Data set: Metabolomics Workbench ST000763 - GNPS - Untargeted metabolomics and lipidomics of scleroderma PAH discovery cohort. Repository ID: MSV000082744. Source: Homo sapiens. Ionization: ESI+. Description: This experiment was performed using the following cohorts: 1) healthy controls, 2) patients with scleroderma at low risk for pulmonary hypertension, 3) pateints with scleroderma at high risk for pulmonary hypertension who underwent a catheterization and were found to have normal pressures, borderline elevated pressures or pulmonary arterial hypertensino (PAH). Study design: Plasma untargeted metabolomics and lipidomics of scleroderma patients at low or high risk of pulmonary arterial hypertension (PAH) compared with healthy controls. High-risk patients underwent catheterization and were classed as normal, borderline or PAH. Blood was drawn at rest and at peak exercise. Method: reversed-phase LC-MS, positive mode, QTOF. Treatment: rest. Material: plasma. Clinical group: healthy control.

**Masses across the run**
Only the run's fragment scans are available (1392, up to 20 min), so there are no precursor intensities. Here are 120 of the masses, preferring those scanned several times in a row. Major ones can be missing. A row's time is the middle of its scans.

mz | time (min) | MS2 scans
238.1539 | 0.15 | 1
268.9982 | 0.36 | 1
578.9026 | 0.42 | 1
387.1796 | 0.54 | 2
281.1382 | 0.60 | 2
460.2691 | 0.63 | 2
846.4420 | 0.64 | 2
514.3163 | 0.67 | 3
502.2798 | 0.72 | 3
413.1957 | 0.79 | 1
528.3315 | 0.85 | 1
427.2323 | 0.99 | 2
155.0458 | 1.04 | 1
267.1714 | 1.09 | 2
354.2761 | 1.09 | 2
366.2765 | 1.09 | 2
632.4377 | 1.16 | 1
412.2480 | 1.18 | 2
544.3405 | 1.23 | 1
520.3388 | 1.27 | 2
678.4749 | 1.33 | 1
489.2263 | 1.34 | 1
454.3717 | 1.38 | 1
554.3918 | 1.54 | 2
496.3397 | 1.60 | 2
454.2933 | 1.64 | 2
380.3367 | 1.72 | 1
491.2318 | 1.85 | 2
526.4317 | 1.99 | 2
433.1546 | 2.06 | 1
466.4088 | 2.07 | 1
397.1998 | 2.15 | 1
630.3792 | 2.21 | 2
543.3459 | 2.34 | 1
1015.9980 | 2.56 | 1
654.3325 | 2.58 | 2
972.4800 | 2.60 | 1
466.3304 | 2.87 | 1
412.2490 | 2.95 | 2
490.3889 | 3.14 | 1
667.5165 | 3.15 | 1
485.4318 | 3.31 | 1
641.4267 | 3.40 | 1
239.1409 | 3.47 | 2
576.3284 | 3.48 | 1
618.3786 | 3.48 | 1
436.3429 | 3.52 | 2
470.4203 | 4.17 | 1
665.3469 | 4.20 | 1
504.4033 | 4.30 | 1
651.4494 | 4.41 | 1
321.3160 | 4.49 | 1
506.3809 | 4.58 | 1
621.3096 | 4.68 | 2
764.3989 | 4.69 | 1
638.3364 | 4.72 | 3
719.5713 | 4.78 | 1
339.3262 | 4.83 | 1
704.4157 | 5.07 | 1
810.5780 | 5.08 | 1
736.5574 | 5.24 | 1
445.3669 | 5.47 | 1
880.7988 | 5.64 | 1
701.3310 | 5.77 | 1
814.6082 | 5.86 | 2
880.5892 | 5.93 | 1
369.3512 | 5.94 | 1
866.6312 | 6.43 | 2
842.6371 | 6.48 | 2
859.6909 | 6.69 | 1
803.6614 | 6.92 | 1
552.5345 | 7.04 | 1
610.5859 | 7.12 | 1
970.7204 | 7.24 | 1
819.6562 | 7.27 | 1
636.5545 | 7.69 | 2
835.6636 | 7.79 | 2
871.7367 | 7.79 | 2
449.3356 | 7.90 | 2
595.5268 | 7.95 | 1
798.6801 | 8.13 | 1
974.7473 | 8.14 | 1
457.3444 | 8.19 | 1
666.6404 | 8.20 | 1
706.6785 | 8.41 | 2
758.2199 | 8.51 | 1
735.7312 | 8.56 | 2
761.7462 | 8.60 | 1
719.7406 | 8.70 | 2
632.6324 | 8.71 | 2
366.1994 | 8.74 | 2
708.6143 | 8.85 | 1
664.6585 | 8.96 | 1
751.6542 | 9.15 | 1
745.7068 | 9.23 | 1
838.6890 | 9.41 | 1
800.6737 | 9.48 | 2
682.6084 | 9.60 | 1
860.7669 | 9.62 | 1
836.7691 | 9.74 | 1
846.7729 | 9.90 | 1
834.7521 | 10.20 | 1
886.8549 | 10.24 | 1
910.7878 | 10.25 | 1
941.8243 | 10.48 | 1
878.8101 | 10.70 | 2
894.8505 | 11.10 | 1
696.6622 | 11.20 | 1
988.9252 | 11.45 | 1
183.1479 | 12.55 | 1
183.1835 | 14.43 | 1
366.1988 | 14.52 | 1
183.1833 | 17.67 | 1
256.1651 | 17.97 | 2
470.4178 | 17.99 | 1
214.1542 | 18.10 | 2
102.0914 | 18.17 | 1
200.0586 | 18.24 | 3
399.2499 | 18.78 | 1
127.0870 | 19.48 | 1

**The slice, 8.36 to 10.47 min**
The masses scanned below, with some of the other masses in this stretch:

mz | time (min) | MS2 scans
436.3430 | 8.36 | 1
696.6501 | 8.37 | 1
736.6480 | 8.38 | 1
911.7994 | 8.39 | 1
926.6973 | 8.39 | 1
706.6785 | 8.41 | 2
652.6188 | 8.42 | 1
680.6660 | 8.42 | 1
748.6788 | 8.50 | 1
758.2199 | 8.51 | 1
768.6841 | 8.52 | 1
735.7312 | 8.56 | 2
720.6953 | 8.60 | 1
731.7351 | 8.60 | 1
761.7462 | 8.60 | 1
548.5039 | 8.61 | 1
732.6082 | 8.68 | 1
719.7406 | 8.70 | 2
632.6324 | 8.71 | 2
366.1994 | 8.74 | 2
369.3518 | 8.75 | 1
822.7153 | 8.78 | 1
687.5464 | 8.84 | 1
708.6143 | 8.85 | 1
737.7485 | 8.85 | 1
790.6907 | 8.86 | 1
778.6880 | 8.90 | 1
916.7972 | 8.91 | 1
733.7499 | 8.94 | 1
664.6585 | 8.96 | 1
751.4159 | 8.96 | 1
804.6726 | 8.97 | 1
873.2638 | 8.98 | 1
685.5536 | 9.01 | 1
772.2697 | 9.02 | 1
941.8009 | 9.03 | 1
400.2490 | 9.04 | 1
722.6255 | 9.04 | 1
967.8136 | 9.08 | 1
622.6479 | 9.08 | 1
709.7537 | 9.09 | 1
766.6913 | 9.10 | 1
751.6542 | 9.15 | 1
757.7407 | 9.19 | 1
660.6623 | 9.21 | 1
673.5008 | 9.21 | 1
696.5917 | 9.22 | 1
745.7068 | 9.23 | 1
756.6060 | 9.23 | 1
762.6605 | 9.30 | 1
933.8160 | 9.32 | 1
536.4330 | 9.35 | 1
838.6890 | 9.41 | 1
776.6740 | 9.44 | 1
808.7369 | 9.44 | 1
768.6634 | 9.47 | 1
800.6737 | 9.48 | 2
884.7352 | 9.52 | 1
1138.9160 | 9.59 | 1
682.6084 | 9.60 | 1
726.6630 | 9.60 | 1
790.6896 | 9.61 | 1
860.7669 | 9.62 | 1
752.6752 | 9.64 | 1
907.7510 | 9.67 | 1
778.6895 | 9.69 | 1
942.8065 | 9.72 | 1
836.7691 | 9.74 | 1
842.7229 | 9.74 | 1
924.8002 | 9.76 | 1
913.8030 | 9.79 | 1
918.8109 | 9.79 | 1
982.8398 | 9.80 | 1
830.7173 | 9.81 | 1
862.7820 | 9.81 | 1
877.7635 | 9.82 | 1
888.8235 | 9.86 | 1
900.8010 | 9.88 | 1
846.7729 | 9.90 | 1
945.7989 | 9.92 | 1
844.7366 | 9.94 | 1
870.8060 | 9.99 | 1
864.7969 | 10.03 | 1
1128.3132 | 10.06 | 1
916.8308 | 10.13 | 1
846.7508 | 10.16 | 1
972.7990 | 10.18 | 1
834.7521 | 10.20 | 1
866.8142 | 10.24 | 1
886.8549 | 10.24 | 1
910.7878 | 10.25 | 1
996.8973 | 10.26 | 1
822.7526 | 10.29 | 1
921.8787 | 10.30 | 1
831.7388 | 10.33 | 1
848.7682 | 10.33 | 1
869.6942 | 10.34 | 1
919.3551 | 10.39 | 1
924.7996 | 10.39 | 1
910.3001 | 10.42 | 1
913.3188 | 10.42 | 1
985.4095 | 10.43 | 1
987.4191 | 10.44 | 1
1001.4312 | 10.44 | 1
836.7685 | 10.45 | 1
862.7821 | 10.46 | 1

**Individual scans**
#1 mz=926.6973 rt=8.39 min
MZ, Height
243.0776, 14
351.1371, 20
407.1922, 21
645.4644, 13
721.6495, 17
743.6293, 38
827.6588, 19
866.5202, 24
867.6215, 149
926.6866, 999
Probably PC O-46:6, C54H98NO7P, as [M+Na]+. (p = 0.88).
Assigned peaks:
- 867.6215 C51H89NaO7P+ (C3H9N lost)

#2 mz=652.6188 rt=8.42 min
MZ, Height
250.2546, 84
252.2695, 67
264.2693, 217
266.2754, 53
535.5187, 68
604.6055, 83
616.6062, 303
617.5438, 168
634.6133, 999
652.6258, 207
C41H82NO4+; most likely C41H81NO4 as [M+H]+. No structure assigned. (p = 0.98). Class: Sphingolipids.
Assigned peaks:
- 652.6258 C41H82NO4+ precursor
- 634.6133 C41H80NO3+ (H2O lost)
- 616.6062 C41H78NO2+ (2 H2O lost)
- 604.6055 C40H78NO2+ (CH4O2 lost)
- 264.2693 C18H34N+
- 252.2695 C17H34N+
- 250.2546 C17H32N+

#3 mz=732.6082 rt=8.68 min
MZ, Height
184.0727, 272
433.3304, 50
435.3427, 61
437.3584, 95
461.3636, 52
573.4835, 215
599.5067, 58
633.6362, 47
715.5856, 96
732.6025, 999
Precursor ion composition C45H82NO6+; no structure assigned.
Assigned peaks:
- 715.5856 C45H79O6+ (NH3 lost)
- 461.3636 C29H49O4+
- 433.3304 C27H45O4+

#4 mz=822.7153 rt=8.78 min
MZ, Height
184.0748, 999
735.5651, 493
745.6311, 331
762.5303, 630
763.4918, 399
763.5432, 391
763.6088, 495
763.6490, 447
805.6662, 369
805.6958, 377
Formula: undetermined. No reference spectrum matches.

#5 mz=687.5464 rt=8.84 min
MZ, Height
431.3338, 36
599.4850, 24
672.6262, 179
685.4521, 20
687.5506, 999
Best ion formula, uncertain: C41H76NaO6+. This ion alone may not settle the call.

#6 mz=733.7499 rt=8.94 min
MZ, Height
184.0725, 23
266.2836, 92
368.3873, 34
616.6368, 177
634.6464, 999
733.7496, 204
Candidate ion formulas, none certain: C48H97N2O2+ 0.19. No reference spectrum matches.

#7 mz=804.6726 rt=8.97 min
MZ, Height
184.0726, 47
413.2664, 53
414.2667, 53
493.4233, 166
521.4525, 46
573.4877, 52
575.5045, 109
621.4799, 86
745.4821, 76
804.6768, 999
Formula: undetermined. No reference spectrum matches.

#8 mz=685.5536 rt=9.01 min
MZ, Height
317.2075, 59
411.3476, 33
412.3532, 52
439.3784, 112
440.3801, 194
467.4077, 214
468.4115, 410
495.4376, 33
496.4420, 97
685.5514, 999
Best ion formula, uncertain: C45H74NaO3+. This ion alone may not settle the call.

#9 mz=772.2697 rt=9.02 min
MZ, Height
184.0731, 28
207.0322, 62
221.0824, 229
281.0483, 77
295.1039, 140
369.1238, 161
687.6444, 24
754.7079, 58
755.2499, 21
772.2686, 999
Likely siloxane background ion. (p = 0.95)

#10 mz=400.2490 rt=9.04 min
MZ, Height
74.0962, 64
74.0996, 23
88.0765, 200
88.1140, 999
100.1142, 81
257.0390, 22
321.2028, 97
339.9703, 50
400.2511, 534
Low-mass fragments fit 88.0765 C4H10NO+, 74.0962 C4H12N+. Formula: undetermined. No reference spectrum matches.

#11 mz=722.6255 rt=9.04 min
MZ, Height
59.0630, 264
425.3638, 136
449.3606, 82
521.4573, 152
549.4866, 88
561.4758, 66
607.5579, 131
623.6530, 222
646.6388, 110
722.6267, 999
Best ion formula, uncertain: C44H84NO6+. This scan alone may not settle the call. (p = 0.85).
Assigned peaks:
- 722.6267 C44H84NO6+ precursor
- 561.4758 C35H63NO4+•
- 549.4866 C35H65O4+
- 521.4573 C33H61O4+
- 449.3606 C28H49O4+
- 425.3638 C26H49O4+

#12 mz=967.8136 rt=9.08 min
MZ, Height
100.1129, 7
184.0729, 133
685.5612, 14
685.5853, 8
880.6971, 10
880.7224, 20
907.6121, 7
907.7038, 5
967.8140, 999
C57H112N2O7P+; most likely C57H111N2O7P as [M+H]+. No structure assigned. This scan alone may not settle the call. (p = 0.73).
Assigned peaks:
- 967.8140 C57H112N2O7P+ precursor
- 880.7224 C52H99NO7P+ (C5H13N lost)
- 685.5612 C39H78N2O5P+
- 184.0729 C5H15NO4P+
- 100.1129 C6H14N+

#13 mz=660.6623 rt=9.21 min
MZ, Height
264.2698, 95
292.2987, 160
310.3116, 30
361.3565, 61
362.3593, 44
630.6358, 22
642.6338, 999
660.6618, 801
Probably Cer 44:1;O2, C44H87NO3, as [M+H-H2O]+. (p = 0.75).
Assigned peaks:
- 660.6618 C44H86NO2+ precursor
- 642.6338 C44H82O2+•
- 292.2987 C20H38N+
- 264.2698 C18H34N+

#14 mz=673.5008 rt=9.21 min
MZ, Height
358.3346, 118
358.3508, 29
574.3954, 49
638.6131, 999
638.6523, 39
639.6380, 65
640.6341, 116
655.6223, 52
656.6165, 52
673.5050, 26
Likely inorganic or metal-containing ion. This scan alone may not settle the call. (p = 0.73)

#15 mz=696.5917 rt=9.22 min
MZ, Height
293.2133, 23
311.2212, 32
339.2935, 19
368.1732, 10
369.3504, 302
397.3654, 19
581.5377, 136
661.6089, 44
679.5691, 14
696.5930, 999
Best ion formula, uncertain: C45H78NO4+. (p = 0.83). Class: Steroids and steroid derivatives.
Assigned peaks:
- 696.5930 C45H78NO4+ precursor
- 679.5691 C45H75O4+ (NH3 lost)
- 397.3654 C25H49O3+
- 369.3504 C27H45+
- 311.2212 C18H31O4+
- 293.2133 C18H29O3+

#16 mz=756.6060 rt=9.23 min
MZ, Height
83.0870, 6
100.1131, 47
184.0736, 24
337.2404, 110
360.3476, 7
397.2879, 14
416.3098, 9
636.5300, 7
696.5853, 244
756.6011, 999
Mass differences fit C2H4O2 to 696.5853. Low-mass fragments fit 100.1131 C6H14N+. Formula: undetermined. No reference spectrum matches.

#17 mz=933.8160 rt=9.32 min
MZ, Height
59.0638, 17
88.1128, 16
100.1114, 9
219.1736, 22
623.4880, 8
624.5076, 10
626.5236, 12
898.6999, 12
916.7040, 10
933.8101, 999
Low-mass fragments fit 100.1114 C6H14N+, 88.1128 C5H14N+. Formula: undetermined. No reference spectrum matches.

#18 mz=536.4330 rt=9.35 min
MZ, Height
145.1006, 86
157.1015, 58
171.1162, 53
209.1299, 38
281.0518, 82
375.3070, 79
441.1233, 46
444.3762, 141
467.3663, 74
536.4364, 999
Low-mass fragments fit 157.1015 C12H13+. Formula: undetermined. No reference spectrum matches.

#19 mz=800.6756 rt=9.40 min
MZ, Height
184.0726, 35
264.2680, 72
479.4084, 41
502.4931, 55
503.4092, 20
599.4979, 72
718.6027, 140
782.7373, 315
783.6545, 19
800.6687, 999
Formula only (level 4): ion C50H90NO6+; adduct uncertain.
Assigned peaks:
- 800.6687 C50H90NO6+ precursor
- 783.6545 C50H87O6+ (NH3 lost)
- 718.6027 C44H80NO6+ (C6H10 lost)
- 503.4092 C32H55O4+
- 479.4084 C30H55O4+
- 264.2680 C18H34N+

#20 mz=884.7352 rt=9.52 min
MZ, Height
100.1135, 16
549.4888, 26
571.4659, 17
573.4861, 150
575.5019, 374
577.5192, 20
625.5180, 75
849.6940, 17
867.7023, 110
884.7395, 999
Best ion formula, uncertain: C55H98NO7+.
Assigned peaks:
- 884.7395 C55H98NO7+ precursor
- 867.7023 C55H95O7+ (NH3 lost)
- 849.6940 C55H93O6+ (H2O + NH3 lost)
- 625.5180 C41H69O4+
- 577.5192 C37H69O4+
- 575.5019 C37H67O4+
- 573.4861 C37H65O4+
- 549.4888 C35H65O4+

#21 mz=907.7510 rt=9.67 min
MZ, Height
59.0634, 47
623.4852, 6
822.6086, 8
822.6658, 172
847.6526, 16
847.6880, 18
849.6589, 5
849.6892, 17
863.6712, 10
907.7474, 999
Ion formula C57H99N2O6+; adduct and structure open. This ion alone may not settle the call. (p = 0.92).
Assigned peaks:
- 907.7474 C57H99N2O6+ precursor
- 822.6658 C52H88NO6+ (C5H11N lost)

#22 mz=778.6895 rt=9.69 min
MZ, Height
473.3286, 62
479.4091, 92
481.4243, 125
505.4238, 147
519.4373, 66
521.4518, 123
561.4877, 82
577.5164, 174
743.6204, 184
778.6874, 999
Ion formula C48H92NO6+; adduct and structure open. (p = 1.00). Class: Glycerolipids.
Assigned peaks:
- 778.6874 C48H92NO6+ precursor
- 577.5164 C37H69O4+
- 561.4877 C36H65O4+
- 519.4373 C33H59O4+
- 505.4238 C32H57O4+
- 481.4243 C30H57O4+
- 479.4091 C30H55O4+

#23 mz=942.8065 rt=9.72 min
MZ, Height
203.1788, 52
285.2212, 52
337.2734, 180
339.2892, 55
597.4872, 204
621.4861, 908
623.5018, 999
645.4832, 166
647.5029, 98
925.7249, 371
Ion formula C57H109NNaO7+; adduct and structure open. This ion alone may not settle the call.

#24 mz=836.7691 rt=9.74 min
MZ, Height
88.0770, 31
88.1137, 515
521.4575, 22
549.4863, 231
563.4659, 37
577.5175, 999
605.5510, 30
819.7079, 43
C52H102NO6+; most likely C52H98O6 as [M+NH4]+. No structure assigned. (p = 0.99). Class: Glycerolipids.
Assigned peaks:
- 577.5175 C37H69O4+
- 549.4863 C35H65O4+

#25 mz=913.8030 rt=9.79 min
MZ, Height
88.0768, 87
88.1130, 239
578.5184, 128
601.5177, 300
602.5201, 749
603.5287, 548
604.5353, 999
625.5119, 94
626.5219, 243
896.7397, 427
Ion formula C58H106NO6+; adduct and structure open. The selected precursor is its M+1 isotope peak.

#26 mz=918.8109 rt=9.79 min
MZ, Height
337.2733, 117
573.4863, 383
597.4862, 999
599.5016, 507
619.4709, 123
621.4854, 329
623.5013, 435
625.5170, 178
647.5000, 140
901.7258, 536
Best ion formula, uncertain: C57H108NO7+.

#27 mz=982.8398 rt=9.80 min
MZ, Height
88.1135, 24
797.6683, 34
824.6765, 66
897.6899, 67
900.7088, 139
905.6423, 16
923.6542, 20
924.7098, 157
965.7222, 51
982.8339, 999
Formula: undetermined. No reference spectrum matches.

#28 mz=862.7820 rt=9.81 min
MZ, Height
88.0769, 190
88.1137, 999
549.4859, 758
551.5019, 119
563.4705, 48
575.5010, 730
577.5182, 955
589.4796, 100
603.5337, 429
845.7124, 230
Ion formula C54H104NO6+; adduct and structure open. (p = 0.98). Class: Glycerolipids.
Assigned peaks:
- 603.5337 C39H71O4+
- 577.5182 C37H69O4+
- 575.5010 C37H67O4+
- 563.4705 C35H63O5+
- 551.5019 C35H67O4+
- 549.4859 C35H65O4+

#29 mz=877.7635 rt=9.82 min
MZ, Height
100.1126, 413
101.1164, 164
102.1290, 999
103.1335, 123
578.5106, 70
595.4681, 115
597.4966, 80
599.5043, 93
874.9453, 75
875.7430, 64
Low-mass fragments fit 102.1290 C6H16N+, 100.1126 C6H14N+. Formula: undetermined. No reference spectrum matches.

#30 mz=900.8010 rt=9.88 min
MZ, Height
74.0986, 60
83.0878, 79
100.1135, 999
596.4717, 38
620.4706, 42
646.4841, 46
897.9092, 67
Best ion formula, uncertain: C57H106NO6+. This scan alone may not settle the call.

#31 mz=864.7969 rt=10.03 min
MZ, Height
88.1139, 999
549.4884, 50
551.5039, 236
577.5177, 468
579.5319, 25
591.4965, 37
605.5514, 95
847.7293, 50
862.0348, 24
Ion formula C54H106NO6+; adduct and structure open.

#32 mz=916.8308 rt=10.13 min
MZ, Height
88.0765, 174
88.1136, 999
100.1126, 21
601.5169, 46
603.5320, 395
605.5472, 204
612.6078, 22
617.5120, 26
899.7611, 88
Ion formula C58H110NO6+; adduct and structure open.

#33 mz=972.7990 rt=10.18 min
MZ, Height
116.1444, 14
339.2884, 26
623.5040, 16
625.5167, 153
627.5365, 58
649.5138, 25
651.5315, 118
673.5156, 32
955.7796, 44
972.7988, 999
[M+NH4]+ of TG 60:10, C63H102O6 (rule-based lipid annotation). Only the total of carbons and double bonds is known.
Assigned peaks:
- 972.7988 C63H106NO6+ precursor
- 955.7796 C63H103O6+ (NH3 lost)
- 673.5156 C45H69O4+
- 651.5315 C43H71O4+
- 627.5365 C41H71O4+
- 625.5167 C41H69O4+
- 623.5040 C41H67O4+
- 339.2884 C21H39O3+
- 116.1444 C7H18N+

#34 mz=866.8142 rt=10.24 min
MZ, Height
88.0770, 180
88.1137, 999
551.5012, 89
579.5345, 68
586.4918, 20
Best ion formula, uncertain: C54H108NO6+.

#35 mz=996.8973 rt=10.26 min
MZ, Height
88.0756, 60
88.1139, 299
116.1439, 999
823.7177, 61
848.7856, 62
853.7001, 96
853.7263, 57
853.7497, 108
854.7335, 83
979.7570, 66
Low-mass fragments fit 116.1439 C7H18N+, 88.0756 C4H10NO+. Formula: undetermined. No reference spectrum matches.

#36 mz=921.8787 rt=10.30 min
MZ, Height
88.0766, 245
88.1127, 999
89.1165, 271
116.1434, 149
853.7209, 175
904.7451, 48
Low-mass fragments fit 116.1434 C7H18N+, 88.1127 C5H14N+, 88.0766 C4H10NO+. Formula: undetermined. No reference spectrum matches.

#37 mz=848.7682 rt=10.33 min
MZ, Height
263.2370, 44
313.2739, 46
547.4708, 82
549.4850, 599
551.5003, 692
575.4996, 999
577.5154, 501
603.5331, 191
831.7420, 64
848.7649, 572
triacylglycerol; TG 50:2; C53H98O6; [M+NH4]+.
Assigned peaks:
- 848.7649 C53H102NO6+ precursor
- 831.7420 C53H99O6+ (NH3 lost)
- 603.5331 C39H71O4+
- 577.5154 C37H69O4+
- 575.4996 C37H67O4+
- 551.5003 C35H67O4+
- 549.4850 C35H65O4+
- 547.4708 C35H63O4+
- 313.2739 C19H37O3+
- 263.2370 C18H31O+

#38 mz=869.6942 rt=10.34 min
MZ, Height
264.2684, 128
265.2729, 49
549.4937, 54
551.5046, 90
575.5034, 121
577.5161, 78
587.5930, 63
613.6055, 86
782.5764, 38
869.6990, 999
Appears at about the same time as scan 37, and together they fit one molecule, C53H98O6, as [M+NH4]+ there and [M+K]+ here. The ion is then C53H98KO6+.
Assigned peaks:
- 869.6990 C53H98KO6+ precursor
- 613.6055 C41H82K+
- 587.5930 C39H80K+
- 577.5161 C37H69O4+
- 575.5034 C37H67O4+
- 551.5046 C35H67O4+

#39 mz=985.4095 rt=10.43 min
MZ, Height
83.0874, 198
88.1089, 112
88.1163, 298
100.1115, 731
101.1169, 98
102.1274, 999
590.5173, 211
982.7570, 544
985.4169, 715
Low-mass fragments fit 102.1274 C6H16N+, 100.1115 C6H14N+. Formula: undetermined. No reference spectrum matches.

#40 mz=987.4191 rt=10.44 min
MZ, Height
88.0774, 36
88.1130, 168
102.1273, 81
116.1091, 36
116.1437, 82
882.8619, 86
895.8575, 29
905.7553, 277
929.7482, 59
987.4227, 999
Low-mass fragments fit 116.1437 C7H18N+, 102.1273 C6H16N+, 88.1130 C5H14N+. Formula: undetermined. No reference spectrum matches.

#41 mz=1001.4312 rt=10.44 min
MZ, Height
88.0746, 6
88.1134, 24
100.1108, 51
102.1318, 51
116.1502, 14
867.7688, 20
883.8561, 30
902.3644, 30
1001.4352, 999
Low-mass fragments fit 88.1134 C5H14N+, 88.0746 C4H10NO+. Formula: undetermined. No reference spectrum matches.

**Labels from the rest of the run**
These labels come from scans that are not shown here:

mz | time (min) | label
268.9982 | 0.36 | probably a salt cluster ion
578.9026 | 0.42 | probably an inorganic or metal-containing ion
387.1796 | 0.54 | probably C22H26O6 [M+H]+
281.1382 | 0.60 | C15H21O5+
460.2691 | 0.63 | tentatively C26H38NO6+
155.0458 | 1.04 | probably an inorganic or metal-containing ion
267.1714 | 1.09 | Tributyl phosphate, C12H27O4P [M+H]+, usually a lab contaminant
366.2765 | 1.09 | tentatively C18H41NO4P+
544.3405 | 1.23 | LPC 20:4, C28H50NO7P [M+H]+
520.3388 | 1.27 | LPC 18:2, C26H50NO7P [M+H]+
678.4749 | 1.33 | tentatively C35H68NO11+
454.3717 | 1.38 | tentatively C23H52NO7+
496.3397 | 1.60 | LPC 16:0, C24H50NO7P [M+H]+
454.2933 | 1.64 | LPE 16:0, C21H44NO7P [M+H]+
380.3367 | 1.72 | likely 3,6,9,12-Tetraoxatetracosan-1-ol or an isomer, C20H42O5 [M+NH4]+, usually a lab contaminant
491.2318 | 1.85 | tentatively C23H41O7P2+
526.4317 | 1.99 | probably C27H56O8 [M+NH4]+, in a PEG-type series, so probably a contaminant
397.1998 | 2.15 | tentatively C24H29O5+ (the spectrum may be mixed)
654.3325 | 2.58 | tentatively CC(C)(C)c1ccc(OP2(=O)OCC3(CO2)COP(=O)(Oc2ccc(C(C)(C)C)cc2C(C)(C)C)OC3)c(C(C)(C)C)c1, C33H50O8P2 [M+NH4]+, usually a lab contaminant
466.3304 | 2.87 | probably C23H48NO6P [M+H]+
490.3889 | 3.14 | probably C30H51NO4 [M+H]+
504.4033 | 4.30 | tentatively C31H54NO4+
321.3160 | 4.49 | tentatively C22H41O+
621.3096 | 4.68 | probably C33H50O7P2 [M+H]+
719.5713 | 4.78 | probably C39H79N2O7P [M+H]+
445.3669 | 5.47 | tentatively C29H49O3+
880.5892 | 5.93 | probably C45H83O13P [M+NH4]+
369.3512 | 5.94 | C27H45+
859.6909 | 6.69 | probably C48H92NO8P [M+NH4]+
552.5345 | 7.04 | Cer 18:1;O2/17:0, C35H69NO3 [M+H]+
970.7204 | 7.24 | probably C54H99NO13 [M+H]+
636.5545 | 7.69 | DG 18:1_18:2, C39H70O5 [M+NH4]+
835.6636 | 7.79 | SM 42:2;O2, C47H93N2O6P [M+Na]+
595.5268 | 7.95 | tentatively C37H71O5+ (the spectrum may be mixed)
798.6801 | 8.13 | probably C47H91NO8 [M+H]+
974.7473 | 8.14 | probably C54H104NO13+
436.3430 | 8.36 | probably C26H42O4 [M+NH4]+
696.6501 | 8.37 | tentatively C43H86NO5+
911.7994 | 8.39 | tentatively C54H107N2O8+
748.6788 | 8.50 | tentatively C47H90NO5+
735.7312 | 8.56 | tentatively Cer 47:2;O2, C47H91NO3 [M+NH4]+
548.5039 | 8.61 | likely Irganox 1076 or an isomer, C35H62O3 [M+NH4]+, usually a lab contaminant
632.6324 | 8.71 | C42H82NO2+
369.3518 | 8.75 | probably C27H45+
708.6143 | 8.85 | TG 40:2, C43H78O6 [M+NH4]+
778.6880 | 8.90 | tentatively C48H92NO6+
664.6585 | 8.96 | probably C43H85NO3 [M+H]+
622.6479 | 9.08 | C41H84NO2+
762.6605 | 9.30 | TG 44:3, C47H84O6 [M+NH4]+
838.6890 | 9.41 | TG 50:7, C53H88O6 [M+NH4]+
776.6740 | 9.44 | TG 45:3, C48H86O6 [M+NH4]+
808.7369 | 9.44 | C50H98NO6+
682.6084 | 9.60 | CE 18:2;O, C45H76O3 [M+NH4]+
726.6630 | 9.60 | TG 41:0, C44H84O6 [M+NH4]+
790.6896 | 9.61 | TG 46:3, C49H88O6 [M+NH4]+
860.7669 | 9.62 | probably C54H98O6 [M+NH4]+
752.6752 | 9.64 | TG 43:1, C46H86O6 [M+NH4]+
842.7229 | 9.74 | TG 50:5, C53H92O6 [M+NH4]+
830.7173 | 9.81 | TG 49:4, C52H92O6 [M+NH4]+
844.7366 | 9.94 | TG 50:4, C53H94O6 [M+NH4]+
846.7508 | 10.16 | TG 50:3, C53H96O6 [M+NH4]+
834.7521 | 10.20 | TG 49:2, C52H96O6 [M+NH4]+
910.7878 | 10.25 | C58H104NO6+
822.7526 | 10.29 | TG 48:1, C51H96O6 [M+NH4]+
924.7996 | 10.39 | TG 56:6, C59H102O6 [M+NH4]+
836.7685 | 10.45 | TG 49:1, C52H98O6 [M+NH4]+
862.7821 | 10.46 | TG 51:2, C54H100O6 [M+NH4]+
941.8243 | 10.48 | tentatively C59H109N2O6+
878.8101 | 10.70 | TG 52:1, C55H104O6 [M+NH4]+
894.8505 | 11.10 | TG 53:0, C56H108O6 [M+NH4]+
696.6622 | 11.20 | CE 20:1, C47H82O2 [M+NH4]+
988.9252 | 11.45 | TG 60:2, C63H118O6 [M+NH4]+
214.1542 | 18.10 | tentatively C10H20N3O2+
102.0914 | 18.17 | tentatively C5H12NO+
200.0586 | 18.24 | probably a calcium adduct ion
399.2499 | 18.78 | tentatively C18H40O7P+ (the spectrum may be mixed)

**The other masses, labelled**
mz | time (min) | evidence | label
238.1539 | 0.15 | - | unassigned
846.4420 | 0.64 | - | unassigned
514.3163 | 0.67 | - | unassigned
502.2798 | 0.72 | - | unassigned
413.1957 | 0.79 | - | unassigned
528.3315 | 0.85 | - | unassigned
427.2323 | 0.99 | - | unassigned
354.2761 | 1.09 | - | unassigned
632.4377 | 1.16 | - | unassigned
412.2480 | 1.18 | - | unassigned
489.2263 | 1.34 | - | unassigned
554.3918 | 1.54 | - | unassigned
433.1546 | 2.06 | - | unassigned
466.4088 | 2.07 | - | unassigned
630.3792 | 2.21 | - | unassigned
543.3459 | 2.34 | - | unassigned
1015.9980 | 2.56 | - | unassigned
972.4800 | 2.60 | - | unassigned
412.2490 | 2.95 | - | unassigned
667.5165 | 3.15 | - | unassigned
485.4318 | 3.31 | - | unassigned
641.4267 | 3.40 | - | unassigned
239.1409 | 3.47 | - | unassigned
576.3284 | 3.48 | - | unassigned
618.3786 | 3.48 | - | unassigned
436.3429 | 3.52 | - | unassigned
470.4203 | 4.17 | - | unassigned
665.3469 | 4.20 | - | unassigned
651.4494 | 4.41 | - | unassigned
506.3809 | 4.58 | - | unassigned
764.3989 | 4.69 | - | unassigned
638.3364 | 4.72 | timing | probably [M+NH4]+ of the molecule that gives 621.3096 (C33H50O7P2)
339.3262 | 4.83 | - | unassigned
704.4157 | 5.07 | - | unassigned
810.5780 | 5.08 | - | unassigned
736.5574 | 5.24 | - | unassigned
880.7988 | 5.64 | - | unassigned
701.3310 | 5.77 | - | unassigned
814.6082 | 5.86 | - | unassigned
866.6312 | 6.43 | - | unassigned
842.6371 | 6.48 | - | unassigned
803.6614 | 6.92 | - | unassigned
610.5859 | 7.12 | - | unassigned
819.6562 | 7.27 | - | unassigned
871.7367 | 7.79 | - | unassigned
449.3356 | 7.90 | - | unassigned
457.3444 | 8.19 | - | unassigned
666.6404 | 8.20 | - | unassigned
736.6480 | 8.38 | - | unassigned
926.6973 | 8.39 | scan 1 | likely PC O-46:6, C54H98NO7P [M+Na]+
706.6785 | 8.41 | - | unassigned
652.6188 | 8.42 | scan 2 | probably C41H81NO4 [M+H]+
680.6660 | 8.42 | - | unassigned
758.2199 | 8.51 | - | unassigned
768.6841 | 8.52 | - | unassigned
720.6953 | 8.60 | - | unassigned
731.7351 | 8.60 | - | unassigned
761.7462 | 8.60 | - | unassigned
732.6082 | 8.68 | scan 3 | C45H82NO6+
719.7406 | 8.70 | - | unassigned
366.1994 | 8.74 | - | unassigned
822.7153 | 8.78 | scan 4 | unassigned
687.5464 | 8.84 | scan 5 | tentatively C41H76NaO6+
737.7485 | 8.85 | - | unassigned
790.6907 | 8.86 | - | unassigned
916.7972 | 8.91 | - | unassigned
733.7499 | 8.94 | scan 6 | unassigned
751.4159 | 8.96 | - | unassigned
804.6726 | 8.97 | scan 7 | unassigned
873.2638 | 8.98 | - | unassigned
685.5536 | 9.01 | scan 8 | tentatively C45H74NaO3+
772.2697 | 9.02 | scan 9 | probably a siloxane background ion
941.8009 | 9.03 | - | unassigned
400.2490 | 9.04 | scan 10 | unassigned
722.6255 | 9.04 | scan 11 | tentatively C44H84NO6+
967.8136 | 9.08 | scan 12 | probably C57H111N2O7P [M+H]+
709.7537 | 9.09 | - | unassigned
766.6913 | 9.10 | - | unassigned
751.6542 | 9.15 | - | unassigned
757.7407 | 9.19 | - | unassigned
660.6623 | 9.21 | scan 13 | likely Cer 44:1;O2, C44H87NO3 [M+H-H2O]+
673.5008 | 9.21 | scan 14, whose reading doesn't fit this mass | unassigned
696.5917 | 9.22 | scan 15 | tentatively C45H78NO4+
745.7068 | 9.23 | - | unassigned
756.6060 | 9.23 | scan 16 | unassigned
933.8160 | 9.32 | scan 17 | unassigned
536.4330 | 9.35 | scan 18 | unassigned
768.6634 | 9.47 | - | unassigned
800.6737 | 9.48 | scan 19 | C50H90NO6+
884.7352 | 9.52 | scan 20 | tentatively C55H98NO7+
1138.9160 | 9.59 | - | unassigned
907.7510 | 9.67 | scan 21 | probably C57H99N2O6+
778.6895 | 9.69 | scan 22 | C48H92NO6+
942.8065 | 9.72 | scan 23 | probably C57H109NNaO7+
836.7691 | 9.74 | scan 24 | probably C52H98O6 [M+NH4]+
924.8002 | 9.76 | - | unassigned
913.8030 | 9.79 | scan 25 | perhaps an isotope peak of C58H106NO6+
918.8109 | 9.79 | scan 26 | tentatively C57H108NO7+
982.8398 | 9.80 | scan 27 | unassigned
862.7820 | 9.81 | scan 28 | C54H104NO6+
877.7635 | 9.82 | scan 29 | unassigned
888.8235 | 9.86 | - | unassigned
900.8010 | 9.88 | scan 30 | tentatively C57H106NO6+
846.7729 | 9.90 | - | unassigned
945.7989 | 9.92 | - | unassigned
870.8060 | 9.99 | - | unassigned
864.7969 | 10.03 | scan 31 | probably C54H106NO6+
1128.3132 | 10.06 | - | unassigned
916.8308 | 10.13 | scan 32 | probably C58H110NO6+
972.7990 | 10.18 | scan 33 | TG 60:10, C63H102O6 [M+NH4]+
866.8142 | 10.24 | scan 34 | tentatively C54H108NO6+
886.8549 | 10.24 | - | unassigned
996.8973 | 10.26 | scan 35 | unassigned
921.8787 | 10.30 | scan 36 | unassigned
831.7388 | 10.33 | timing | probably [M+H]+ of the molecule that gives 848.7682 (TG 50:2)
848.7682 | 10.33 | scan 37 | TG 50:2, C53H98O6 [M+NH4]+
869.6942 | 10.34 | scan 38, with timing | probably [M+K]+ of the molecule that gives 848.7682 (TG 50:2)
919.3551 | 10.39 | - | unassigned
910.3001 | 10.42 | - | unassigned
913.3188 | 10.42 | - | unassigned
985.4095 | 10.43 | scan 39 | unassigned
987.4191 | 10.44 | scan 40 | unassigned
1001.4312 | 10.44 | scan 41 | unassigned
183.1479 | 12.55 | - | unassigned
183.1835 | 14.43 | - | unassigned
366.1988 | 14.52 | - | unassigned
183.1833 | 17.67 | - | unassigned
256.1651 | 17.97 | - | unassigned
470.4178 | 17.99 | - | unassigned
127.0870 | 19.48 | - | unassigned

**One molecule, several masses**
- At 4.68 min, 2 masses probably come from one molecule, C33H50O7P2: 621.3096 [M+H]+ and 638.3364 [M+NH4]+.
- At 10.33 min, 3 masses probably come from one molecule, TG 50:2 (C53H98O6): 848.7682 [M+NH4]+, 831.7388 [M+H]+ and 869.6942 [M+K]+.